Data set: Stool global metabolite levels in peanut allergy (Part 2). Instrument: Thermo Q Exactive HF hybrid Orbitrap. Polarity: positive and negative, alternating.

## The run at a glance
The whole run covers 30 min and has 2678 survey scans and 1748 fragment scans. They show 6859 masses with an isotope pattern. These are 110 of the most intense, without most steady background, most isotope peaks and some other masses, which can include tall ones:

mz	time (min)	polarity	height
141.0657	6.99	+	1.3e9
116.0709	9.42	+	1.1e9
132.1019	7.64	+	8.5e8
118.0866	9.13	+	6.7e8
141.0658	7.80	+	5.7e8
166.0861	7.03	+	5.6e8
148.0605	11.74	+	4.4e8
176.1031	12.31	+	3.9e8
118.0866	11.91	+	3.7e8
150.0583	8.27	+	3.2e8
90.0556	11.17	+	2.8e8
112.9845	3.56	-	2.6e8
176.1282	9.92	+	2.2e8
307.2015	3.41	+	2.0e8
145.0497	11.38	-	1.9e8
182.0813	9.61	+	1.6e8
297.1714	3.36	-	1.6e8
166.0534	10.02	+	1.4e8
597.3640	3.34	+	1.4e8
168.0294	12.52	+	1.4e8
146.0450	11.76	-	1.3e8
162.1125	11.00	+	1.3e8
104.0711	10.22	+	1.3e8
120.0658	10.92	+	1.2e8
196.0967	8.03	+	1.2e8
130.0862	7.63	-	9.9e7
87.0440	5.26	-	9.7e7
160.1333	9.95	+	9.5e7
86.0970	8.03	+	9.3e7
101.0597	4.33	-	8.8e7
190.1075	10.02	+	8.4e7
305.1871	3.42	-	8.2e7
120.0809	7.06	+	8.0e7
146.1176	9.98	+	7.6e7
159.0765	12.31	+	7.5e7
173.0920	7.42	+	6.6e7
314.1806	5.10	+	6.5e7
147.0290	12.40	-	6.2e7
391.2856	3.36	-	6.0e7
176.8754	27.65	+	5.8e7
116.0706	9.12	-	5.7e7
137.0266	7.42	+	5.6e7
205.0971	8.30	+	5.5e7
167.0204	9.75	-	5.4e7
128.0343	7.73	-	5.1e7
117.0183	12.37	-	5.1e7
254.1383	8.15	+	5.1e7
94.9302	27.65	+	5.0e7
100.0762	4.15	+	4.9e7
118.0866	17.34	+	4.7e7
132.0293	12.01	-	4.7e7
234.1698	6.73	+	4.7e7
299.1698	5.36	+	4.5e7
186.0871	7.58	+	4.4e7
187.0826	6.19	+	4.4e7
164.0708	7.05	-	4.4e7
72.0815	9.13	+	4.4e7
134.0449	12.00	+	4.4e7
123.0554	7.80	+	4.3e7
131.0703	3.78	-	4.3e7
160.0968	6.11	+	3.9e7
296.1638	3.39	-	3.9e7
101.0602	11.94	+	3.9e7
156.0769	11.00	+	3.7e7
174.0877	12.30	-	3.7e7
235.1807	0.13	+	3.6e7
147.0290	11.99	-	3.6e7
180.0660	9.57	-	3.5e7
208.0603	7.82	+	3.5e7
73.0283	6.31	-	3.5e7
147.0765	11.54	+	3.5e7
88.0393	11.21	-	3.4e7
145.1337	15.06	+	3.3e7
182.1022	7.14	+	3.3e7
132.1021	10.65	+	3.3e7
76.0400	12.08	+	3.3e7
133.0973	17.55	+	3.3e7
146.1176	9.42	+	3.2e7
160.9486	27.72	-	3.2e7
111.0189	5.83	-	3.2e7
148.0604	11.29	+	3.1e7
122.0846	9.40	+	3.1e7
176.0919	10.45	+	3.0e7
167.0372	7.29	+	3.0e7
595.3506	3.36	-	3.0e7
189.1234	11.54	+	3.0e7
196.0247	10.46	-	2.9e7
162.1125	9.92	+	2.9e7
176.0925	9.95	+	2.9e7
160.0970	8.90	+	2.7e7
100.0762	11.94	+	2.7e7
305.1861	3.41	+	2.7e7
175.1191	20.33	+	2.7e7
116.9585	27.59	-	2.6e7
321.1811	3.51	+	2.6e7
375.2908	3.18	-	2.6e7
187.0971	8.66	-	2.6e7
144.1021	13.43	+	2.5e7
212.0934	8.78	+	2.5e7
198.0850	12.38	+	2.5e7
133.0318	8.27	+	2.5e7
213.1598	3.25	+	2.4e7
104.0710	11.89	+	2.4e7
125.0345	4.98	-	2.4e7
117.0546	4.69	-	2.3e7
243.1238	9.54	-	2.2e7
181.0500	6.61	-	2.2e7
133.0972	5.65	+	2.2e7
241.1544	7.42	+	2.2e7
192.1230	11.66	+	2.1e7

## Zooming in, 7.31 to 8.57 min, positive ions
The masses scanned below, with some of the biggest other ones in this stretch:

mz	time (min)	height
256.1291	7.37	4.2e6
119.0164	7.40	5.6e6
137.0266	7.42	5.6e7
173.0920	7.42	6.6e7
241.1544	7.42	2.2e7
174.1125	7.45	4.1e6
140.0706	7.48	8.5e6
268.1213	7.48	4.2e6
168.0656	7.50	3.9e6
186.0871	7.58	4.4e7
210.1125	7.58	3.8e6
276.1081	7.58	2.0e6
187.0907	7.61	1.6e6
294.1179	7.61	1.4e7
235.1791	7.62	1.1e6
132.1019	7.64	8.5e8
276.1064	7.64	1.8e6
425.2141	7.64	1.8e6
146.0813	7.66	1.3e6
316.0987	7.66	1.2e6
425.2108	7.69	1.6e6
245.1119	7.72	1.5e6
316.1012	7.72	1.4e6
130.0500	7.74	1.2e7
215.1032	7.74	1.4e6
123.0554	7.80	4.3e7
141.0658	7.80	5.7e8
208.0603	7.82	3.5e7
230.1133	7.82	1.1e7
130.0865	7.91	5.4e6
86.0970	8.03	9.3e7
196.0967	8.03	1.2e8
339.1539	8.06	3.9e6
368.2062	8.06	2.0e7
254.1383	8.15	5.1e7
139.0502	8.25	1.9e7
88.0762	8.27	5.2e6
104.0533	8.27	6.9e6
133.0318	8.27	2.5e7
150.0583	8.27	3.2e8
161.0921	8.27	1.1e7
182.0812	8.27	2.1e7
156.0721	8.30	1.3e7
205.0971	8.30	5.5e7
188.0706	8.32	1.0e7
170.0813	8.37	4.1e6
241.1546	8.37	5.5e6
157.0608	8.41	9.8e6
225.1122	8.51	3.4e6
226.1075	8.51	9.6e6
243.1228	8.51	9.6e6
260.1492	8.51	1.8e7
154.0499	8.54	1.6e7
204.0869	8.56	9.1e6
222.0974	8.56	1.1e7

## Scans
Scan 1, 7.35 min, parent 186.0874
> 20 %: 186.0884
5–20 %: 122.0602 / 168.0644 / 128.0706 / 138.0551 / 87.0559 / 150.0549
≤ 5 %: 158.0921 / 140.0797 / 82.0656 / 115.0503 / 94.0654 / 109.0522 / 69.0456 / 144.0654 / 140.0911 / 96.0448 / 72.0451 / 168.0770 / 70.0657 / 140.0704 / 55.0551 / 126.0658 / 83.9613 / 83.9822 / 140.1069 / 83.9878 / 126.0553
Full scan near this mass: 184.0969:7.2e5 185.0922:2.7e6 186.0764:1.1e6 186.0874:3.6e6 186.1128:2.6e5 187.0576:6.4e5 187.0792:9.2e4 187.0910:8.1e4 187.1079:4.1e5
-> Composition C7H12N3O3+; not identified further. A better scan would help confirm this.

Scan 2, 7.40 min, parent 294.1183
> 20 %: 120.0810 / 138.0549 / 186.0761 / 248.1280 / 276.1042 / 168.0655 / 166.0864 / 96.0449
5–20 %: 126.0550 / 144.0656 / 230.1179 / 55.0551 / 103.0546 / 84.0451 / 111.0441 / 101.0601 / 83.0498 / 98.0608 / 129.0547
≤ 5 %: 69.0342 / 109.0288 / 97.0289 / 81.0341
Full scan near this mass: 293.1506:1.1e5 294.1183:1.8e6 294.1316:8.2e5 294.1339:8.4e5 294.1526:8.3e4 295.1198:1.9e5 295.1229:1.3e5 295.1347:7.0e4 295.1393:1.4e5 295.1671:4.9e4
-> C11H20NO8+; most likely C11H19NO8 as [M+H]+. No structure assigned. Likely class: Organooxygen compounds.
Peaks: 55.0551: C4H7+; 69.0342: C4H5O+; 83.0498: C5H7O+; 84.0451: C4H6NO+; 96.0449: C5H6NO+; 98.0608: C5H8NO+; 101.0601: C5H9O2+; 103.0546: C8H7+; 111.0441: C6H7O2+; 120.0810: C8H10N+; 126.0550: C6H8NO2+; 129.0547: C6H9O3+; 138.0549: C7H8NO2+; 144.0656: C6H10NO3+; 166.0864: C9H12NO2+; 168.0655: C8H10NO3+; 186.0761: C8H12NO4+
Chance of each structure for C11H19NO8 [M+H]+: N-Acetylmuramic acid, CC(=O)NC(C=O)C(OC(C)C(=O)O)C(O)C(O)CO (0.34); not listed (0.66)

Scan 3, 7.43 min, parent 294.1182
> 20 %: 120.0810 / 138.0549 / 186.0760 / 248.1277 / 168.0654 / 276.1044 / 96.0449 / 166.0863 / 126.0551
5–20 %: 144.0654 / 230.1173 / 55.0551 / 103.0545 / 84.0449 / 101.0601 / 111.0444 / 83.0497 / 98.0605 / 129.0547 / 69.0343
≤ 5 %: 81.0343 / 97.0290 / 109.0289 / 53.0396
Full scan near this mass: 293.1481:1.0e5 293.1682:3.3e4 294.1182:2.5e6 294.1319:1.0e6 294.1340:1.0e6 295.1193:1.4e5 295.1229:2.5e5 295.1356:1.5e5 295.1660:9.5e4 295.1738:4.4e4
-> C11H20NO8+; most likely C11H19NO8 as [M+H]+. No structure assigned. Likely class: Organooxygen compounds.
Peaks: 55.0551: C4H7+; 69.0343: C4H5O+; 81.0343: C5H5O+; 83.0497: C5H7O+; 84.0449: C4H6NO+; 96.0449: C5H6NO+; 98.0605: C5H8NO+; 101.0601: C5H9O2+; 103.0545: C8H7+; 111.0444: C6H7O2+; 120.0810: C8H10N+; 126.0551: C6H8NO2+; 129.0547: C6H9O3+; 138.0549: C7H8NO2+; 144.0654: C6H10NO3+; 166.0863: C9H12NO2+; 168.0654: C8H10NO3+; 186.0760: C8H12NO4+
Chance of each structure for C11H19NO8 [M+H]+: N-Acetylmuramic acid, CC(=O)NC(C=O)C(OC(C)C(=O)O)C(O)C(O)CO (0.34); not listed (0.66)

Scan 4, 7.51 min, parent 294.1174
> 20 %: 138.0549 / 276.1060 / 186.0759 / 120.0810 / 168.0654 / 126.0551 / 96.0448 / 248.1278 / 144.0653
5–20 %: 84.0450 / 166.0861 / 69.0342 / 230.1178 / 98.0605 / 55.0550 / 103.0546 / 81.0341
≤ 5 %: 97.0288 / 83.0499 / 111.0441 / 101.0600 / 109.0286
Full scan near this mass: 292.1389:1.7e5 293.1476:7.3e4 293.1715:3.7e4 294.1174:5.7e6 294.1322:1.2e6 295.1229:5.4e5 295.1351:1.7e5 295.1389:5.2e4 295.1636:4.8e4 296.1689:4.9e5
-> Likely N-Acetylmuramic Acid, CC(=O)NC1C(O)OC(CO)C(O)C1OC(C)C(=O)O or a close isomer (C11H19NO8, [M+H]+). Likely class: Organooxygen compounds.
Peaks: 55.0550: C4H7+; 69.0342: C4H5O+; 81.0341: C5H5O+; 83.0499: C5H7O+; 84.0450: C4H6NO+; 96.0448: C5H6NO+; 97.0288: C5H5O2+; 98.0605: C5H8NO+; 103.0546: C8H7+; 111.0441: C6H7O2+; 120.0810: C8H10N+; 126.0551: C6H8NO2+; 138.0549: C7H8NO2+; 144.0653: C6H10NO3+; 166.0861: C9H12NO2+; 168.0654: C8H10NO3+; 186.0759: C8H12NO4+
Chance of each structure for C11H19NO8 [M+H]+: N-Acetylmuramic Acid, CC(=O)NC1C(O)OC(CO)C(O)C1OC(C)C(=O)O (0.61); not listed (0.39)

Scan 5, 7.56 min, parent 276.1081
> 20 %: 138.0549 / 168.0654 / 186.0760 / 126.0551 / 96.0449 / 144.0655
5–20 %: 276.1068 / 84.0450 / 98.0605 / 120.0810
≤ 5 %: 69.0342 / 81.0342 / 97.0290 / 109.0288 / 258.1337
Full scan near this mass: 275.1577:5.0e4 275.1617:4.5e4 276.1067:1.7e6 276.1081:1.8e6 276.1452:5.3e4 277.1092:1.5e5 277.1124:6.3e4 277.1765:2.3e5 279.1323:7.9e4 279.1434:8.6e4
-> Elutes with scan 4, and the two masses fit one molecule, C11H19NO8, as [M+H]+ there and [M+H-H2O]+ here. So this ion is probably C11H18NO7+.
Peaks: 69.0342: C4H5O+; 81.0342: C5H5O+; 84.0450: C4H6NO+; 96.0449: C5H6NO+; 97.0290: C5H5O2+; 98.0605: C5H8NO+; 120.0810: C8H10N+; 126.0551: C6H8NO2+; 138.0549: C7H8NO2+; 144.0655: C6H10NO3+; 168.0654: C8H10NO3+; 186.0760: C8H12NO4+ (C3H6O3 lost); 276.1068: C11H18NO7+ (precursor)

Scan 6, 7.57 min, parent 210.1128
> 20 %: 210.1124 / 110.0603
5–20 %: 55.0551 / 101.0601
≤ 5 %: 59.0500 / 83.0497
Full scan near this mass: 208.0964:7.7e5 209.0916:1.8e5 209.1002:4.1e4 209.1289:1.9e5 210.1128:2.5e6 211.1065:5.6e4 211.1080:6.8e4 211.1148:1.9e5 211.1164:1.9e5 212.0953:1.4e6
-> Composition C11H16NO3+; not identified further.
Peaks: 55.0551: C4H7+; 59.0500: C3H7O+; 83.0497: C5H7O+; 101.0601: C5H9O2+; 110.0603: C6H8NO+; 210.1124: C11H16NO3+ (precursor)

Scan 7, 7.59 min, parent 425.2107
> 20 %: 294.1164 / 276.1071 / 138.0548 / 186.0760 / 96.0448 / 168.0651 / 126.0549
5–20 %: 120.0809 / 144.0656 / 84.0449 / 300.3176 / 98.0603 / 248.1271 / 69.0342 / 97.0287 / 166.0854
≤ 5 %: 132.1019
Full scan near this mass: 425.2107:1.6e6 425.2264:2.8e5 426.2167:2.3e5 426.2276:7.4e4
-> Fragments with one fitting formula: 144.0656 C6H10NO3+, 120.0809 C8H10N+, 84.0449 C4H6NO+, 69.0342 C4H5O+. Ranked ion formulas (unconfirmed): C21H33N2O5S+, score 0.18.

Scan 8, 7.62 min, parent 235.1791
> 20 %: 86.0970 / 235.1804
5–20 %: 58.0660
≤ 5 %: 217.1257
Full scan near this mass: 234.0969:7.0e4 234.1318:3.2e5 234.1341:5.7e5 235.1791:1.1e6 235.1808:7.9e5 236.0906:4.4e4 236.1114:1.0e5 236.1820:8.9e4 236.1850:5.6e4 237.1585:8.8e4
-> C14H23N2O+; most likely C14H22N2O as [M+H]+. No structure assigned.
Peaks: 58.0660: C3H8N+; 86.0970: C5H12N+; 235.1804: C14H23N2O+ (precursor)

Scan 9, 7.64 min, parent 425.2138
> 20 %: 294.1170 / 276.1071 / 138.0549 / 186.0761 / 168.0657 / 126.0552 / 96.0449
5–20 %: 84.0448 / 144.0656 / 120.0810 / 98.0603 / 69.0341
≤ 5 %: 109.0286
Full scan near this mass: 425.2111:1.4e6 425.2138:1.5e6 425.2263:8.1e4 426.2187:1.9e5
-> Fragments with one fitting formula: 144.0656 C6H10NO3+, 120.0810 C8H10N+, 84.0448 C4H6NO+, 69.0341 C4H5O+.

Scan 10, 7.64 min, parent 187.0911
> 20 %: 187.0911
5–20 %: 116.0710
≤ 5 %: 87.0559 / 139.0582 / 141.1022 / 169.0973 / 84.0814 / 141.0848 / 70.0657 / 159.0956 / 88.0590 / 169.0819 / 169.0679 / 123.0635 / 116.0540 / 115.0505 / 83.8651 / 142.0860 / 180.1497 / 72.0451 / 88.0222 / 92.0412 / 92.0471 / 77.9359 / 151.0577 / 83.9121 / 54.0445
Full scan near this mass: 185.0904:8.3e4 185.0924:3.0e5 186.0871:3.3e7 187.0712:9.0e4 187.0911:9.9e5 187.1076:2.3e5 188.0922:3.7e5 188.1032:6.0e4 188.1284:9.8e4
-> Mass differences fit CO to 159.0956, CH2O2 to 141.0848. Fragments with one fitting formula: 87.0559 C3H7N2O+, 84.0814 C5H10N+, 72.0451 C3H6NO+, 70.0657 C4H8N+.

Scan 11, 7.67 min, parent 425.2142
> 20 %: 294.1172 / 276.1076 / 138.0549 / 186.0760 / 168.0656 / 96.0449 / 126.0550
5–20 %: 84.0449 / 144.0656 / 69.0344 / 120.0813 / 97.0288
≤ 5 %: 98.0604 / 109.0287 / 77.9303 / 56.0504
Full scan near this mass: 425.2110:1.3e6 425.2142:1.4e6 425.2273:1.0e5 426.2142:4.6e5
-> Fragments with one fitting formula: 144.0656 C6H10NO3+, 120.0813 C8H10N+, 84.0449 C4H6NO+, 69.0344 C4H5O+. The spectrum may be mixed.

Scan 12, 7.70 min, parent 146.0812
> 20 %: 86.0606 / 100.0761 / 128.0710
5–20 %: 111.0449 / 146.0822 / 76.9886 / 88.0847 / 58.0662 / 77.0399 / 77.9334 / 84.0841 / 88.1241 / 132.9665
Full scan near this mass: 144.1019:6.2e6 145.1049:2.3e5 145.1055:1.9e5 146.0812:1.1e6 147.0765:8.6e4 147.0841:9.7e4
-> Composition C6H12NO3+; not identified further.
Peaks: 58.0662: C3H8N+ (C3H4O3 lost); 86.0606: C4H8NO+ (C2H4O2 lost); 100.0761: C5H10NO+ (CH2O2 lost); 111.0449: C6H7O2+ (H2O + NH3 lost); 128.0710: C6H10NO2+ (H2O lost); 146.0822: C6H12NO3+ (precursor)

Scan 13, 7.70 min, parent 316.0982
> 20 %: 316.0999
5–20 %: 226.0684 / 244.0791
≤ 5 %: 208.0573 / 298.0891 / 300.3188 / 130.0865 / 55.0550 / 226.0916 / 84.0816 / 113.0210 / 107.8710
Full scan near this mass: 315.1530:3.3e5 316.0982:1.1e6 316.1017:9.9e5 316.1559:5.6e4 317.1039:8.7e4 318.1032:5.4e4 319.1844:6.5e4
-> Elutes with scan 4, and together they fit one molecule, C11H19NO8, as [M+H]+ there and [M+Na]+ here. C11H19NO8, [M+Na]+: N-Acetylmuramic Acid or an isomer (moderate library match). CC(=O)NC1C(O)OC(CO)C(O)C1OC(C)C(=O)O. Belongs to Organic oxygen compounds / Organooxygen compounds.
Peaks: 113.0210: C3H6NaO3+; 208.0573: C8H11NNaO4+; 226.0684: C8H13NNaO5+ (C3H6O3 lost); 244.0791: C8H15NNaO6+ (C3H4O2 lost); 298.0891: C11H17NNaO7+ (H2O lost); 316.0999: C11H19NNaO8+ (precursor)

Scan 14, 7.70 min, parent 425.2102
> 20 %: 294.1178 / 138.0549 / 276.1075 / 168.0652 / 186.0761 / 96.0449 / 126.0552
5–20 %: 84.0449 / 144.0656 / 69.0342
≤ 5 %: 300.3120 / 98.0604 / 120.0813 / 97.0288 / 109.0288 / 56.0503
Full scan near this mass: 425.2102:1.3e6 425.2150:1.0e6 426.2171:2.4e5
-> Fragments with one fitting formula: 144.0656 C6H10NO3+, 96.0449 C5H6NO+, 84.0449 C4H6NO+, 69.0342 C4H5O+. Ranked ion formulas (unconfirmed): C21H33N2O5S+, score 0.15.

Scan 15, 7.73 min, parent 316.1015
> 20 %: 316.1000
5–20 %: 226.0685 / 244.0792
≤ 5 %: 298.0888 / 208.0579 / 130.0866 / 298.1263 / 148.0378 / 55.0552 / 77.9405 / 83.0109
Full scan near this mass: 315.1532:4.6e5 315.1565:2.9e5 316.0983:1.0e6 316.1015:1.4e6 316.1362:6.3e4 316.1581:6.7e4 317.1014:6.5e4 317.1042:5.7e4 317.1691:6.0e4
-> Neutral formula C11H19NO8 ([M+Na]+); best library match N-Acetylmuramic Acid, SMILES CC(=O)NC1C(O)OC(CO)C(O)C1OC(C)C(=O)O. Class: Organic oxygen compounds > Organooxygen compounds.
Peaks: 83.0109: C2H4NaO2+; 148.0378: C6H7NNaO2+; 208.0579: C8H11NNaO4+; 226.0685: C8H13NNaO5+ (C3H6O3 lost); 244.0792: C8H15NNaO6+ (C3H4O2 lost); 298.0888: C11H17NNaO7+ (H2O lost); 316.1000: C11H19NNaO8+ (precursor)

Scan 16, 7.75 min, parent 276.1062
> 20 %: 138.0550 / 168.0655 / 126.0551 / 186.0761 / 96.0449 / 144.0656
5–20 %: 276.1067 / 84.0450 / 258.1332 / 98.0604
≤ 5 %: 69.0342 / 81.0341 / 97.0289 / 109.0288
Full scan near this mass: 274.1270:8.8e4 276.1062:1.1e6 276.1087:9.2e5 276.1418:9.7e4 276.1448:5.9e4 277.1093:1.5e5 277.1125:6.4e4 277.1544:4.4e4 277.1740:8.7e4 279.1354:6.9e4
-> This mass peaks at the same time as that of scan 4, and the two masses fit one molecule, C11H19NO8, as [M+H]+ there and [M+H-H2O]+ here. Likely N-Acetylmuramic Acid, CC(=O)NC1C(O)OC(CO)C(O)C1OC(C)C(=O)O or a close isomer (C11H19NO8, [M+H-H2O]+). Likely class: Organooxygen compounds.
Peaks: 69.0342: C4H5O+; 81.0341: C5H5O+; 84.0450: C4H6NO+; 96.0449: C5H6NO+; 97.0289: C5H5O2+; 98.0604: C5H8NO+; 126.0551: C6H8NO2+; 138.0550: C7H8NO2+; 144.0656: C6H10NO3+; 168.0655: C8H10NO3+; 186.0761: C8H12NO4+ (C3H6O3 lost); 276.1067: C11H18NO7+ (precursor)
Chance of each structure: N-Acetylmuramic Acid, CC(=O)NC1C(O)OC(CO)C(O)C1OC(C)C(=O)O as [M+H-H2O]+ (0.40); CC(O)=NC1C2OCC(O2)C(O)C1OC(C)C(=O)O as [M+H]+ (0.13); not listed (0.47)

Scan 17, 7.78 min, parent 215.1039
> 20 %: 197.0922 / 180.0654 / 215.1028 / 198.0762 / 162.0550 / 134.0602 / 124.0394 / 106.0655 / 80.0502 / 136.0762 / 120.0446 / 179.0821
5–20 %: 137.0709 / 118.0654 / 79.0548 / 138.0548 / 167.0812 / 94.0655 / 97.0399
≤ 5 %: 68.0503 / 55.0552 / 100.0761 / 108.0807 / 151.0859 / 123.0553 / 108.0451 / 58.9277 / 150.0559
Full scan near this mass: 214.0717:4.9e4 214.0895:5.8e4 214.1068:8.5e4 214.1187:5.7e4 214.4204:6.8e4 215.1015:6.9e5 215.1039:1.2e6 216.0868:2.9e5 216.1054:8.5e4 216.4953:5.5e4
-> Composition C9H15N2O4+; not identified further.
Peaks: 55.0552: C4H7+; 68.0503: C4H6N+; 79.0548: C6H7+; 80.0502: C5H6N+; 94.0655: C6H8N+; 97.0399: C4H5N2O+; 106.0655: C7H8N+; 118.0654: C8H8N+; 120.0446: C7H6NO+; 124.0394: C6H6NO2+ (C3H9NO2 lost); 134.0602: C8H8NO+; 136.0762: C8H10NO+ (CH5NO3 lost); 137.0709: C7H9N2O+ (C2H6O3 lost); 138.0548: C7H8NO2+ (C2H7NO2 lost); 162.0550: C9H8NO2+ (2 H2O + NH3 lost); 167.0812: C8H11N2O2+ (CH4O2 lost); 179.0821: C9H11N2O2+ (2 H2O lost); 180.0654: C9H10NO3+ (H2O + NH3 lost); 197.0922: C9H13N2O3+ (H2O lost); 198.0762: C9H12NO4+ (NH3 lost); 215.1028: C9H15N2O4+ (precursor)

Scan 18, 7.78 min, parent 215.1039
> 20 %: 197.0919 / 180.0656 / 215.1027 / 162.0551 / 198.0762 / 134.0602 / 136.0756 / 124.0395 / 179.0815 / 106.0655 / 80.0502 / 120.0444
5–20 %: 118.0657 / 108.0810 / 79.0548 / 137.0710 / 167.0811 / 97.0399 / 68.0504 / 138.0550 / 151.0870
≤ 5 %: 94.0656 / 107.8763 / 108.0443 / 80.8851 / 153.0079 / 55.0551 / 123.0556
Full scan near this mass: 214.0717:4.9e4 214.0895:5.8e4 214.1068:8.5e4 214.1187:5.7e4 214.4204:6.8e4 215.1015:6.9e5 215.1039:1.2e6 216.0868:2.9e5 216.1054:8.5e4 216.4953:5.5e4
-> Composition C9H15N2O4+; not identified further.
Peaks: 68.0504: C4H6N+; 79.0548: C6H7+; 80.0502: C5H6N+; 94.0656: C6H8N+; 97.0399: C4H5N2O+; 106.0655: C7H8N+; 108.0443: C6H6NO+; 108.0810: C7H10N+; 118.0657: C8H8N+; 120.0444: C7H6NO+; 124.0395: C6H6NO2+ (C3H9NO2 lost); 134.0602: C8H8NO+; 136.0756: C8H10NO+ (CH5NO3 lost); 137.0710: C7H9N2O+ (C2H6O3 lost); 138.0550: C7H8NO2+ (C2H7NO2 lost); 151.0870: C8H11N2O+ (CH2O2 + H2O lost); 162.0551: C9H8NO2+ (2 H2O + NH3 lost); 167.0811: C8H11N2O2+ (CH4O2 lost); 179.0815: C9H11N2O2+ (2 H2O lost); 180.0656: C9H10NO3+ (H2O + NH3 lost); 197.0919: C9H13N2O3+ (H2O lost); 198.0762: C9H12NO4+ (NH3 lost); 215.1027: C9H15N2O4+ (precursor)

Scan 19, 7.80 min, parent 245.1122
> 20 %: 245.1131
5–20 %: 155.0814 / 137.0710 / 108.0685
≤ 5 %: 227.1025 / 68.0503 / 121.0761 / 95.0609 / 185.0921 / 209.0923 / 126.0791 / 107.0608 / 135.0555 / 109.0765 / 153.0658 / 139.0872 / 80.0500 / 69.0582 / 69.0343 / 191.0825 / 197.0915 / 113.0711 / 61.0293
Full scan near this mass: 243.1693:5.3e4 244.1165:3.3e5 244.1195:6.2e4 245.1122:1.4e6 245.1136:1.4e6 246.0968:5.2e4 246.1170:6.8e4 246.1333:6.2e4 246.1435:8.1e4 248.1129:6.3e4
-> C10H17N2O5+; most likely C10H16N2O5 as [M+H]+. No structure assigned.
Peaks: 68.0503: C4H6N+; 80.0500: C5H6N+; 95.0609: C5H7N2+; 107.0608: C6H7N2+; 108.0685: C6H8N2+•; 109.0765: C6H9N2+; 121.0761: C7H9N2+; 135.0555: C7H7N2O+; 137.0710: C7H9N2O+; 139.0872: C7H11N2O+; 153.0658: C7H9N2O2+ (C3H8O3 lost); 155.0814: C7H11N2O2+ (C3H6O3 lost); 185.0921: C8H13N2O3+ (C2H4O2 lost); 209.0923: C10H13N2O3+ (2 H2O lost); 227.1025: C10H15N2O4+ (H2O lost); 245.1131: C10H17N2O5+ (precursor)

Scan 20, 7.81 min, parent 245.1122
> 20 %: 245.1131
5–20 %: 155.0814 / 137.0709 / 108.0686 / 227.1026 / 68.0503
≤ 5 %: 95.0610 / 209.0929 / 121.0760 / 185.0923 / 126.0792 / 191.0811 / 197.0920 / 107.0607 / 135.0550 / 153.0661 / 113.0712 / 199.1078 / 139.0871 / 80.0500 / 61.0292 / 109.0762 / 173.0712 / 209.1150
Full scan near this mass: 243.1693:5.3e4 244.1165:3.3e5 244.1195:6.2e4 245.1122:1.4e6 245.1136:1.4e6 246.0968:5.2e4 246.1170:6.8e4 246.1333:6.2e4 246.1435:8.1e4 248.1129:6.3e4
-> C10H17N2O5+; most likely C10H16N2O5 as [M+H]+. No structure assigned.
Peaks: 68.0503: C4H6N+; 95.0610: C5H7N2+; 107.0607: C6H7N2+; 108.0686: C6H8N2+•; 113.0712: C5H9N2O+; 121.0760: C7H9N2+; 135.0550: C7H7N2O+; 137.0709: C7H9N2O+; 139.0871: C7H11N2O+; 153.0661: C7H9N2O2+ (C3H8O3 lost); 155.0814: C7H11N2O2+ (C3H6O3 lost); 185.0923: C8H13N2O3+ (C2H4O2 lost); 191.0811: C10H11N2O2+ (3 H2O lost); 197.0920: C9H13N2O3+ (CH4O2 lost); 199.1078: C9H15N2O3+ (CH2O2 lost); 209.0929: C10H13N2O3+ (2 H2O lost); 227.1026: C10H15N2O4+ (H2O lost); 245.1131: C10H17N2O5+ (precursor)

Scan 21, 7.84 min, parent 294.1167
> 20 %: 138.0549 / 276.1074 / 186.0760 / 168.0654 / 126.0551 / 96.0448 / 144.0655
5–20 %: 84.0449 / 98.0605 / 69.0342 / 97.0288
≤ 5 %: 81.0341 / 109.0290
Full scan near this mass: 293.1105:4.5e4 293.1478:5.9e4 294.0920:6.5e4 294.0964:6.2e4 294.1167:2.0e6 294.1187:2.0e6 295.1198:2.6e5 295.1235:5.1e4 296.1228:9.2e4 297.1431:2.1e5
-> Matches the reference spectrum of N-Acetylmuramic Acid. Formula C11H19NO8, ion [M+H]+, structure CC(=O)NC1C(O)OC(CO)C(O)C1OC(C)C(=O)O. Stereochemistry is not determined. (Organooxygen compounds).
Peaks: 81.0341: C5H5O+; 84.0449: C4H6NO+; 96.0448: C5H6NO+; 97.0288: C5H5O2+; 98.0605: C5H8NO+; 109.0290: C6H5O2+; 126.0551: C6H8NO2+; 138.0549: C7H8NO2+; 144.0655: C6H10NO3+; 168.0654: C8H10NO3+; 186.0760: C8H12NO4+; 276.1074: C11H18NO7+ (H2O lost)

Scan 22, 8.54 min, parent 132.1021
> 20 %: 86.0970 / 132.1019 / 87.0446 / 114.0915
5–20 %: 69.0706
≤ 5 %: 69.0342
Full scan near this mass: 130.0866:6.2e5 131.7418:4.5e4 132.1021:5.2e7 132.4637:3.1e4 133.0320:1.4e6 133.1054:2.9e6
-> C6H14NO2+; most likely C6H13NO2 as [M+H]+. No structure assigned.
Peaks: 69.0342: C4H5O+; 69.0706: C5H9+ (CH5NO2 lost); 86.0970: C5H12N+ (CH2O2 lost); 87.0446: C4H7O2+ (C2H7N lost); 114.0915: C6H12NO+ (H2O lost); 132.1019: C6H14NO2+ (precursor)

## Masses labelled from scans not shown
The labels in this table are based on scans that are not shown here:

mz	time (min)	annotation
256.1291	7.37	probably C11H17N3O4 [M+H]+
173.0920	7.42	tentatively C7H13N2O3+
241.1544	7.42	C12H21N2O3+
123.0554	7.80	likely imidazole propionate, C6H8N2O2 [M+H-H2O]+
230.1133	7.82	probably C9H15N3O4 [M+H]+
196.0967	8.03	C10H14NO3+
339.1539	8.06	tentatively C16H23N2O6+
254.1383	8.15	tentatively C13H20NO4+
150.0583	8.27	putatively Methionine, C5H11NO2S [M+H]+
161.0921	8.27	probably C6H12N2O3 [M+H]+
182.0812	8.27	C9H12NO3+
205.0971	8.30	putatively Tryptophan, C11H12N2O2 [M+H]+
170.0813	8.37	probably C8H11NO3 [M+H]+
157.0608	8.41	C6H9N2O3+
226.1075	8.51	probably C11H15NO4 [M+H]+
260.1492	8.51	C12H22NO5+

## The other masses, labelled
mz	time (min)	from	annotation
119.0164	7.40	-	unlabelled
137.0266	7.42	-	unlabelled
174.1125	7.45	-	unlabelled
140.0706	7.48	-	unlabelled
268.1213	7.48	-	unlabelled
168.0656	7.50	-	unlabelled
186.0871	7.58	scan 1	probably C7H12N3O3+
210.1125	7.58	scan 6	C11H16NO3+
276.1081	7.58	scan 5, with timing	probably [M+H-H2O]+ of the molecule that gives 294.1179 (likely N-Acetylmuramic Acid or an isomer)
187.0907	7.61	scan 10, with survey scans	probably an isotope peak of 186.0871
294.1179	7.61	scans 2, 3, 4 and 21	likely N-Acetylmuramic Acid or an isomer, C11H19NO8 [M+H]+
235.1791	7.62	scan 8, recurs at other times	probably C14H22N2O [M+H]+ (perhaps background, or a peak's tail)
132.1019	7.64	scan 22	probably C6H13NO2 [M+H]+
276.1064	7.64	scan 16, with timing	probably [M+H-H2O]+ of the molecule that gives 294.1179 (likely N-Acetylmuramic Acid or an isomer)
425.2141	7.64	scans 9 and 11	unlabelled
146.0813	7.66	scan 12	C6H12NO3+
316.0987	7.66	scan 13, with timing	probably [M+Na]+ of the molecule that gives 294.1179 (likely N-Acetylmuramic Acid or an isomer)
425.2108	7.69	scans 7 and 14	unlabelled
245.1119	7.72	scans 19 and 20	probably C10H16N2O5 [M+H]+
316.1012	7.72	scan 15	putatively N-Acetylmuramic Acid, C11H19NO8 [M+Na]+
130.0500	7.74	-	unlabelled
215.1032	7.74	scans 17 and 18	C9H15N2O4+
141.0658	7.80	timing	probably [M+H]+ of the molecule that gives 123.0554 (likely imidazole propionate)
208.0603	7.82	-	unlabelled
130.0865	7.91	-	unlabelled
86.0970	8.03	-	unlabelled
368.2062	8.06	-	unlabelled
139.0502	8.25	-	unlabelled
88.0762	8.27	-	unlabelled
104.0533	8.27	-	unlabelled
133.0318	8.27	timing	probably [M+H-NH3]+ of the molecule that gives 150.0583 (putatively Methionine)
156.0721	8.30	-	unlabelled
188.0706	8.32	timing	probably [M+H-NH3]+ of the molecule that gives 205.0971 (putatively Tryptophan)
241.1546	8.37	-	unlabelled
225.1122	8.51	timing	probably [M+H-H2O]+ of the molecule that gives 260.1492 (C12H18O5)
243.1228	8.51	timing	probably [M+H]+ of the molecule that gives 260.1492 (C12H18O5)
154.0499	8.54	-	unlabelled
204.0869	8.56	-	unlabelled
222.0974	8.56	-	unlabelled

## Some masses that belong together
- At 7.61 min, 4 masses probably come from one molecule, likely N-Acetylmuramic Acid or an isomer (C11H19NO8): 294.1179 [M+H]+, 316.0987 [M+Na]+, 276.1064 [M+H-H2O]+ and 276.1081 [M+H-H2O]+.
- At 7.80 min, 2 masses probably come from one molecule, likely imidazole propionate (C6H8N2O2): 123.0554 [M+H-H2O]+ and 141.0658 [M+H]+.
- At 8.27 min, 2 masses probably come from one molecule, putatively Methionine (C5H11NO2S): 150.0583 [M+H]+ and 133.0318 [M+H-NH3]+.
- At 8.30 min, 2 masses probably come from one molecule, putatively Tryptophan (C11H12N2O2): 205.0971 [M+H]+ and 188.0706 [M+H-NH3]+.
- At 8.51 min, 3 masses probably come from one molecule, C12H18O5: 260.1492 [M+NH4]+, 243.1228 [M+H]+ and 225.1122 [M+H-H2O]+.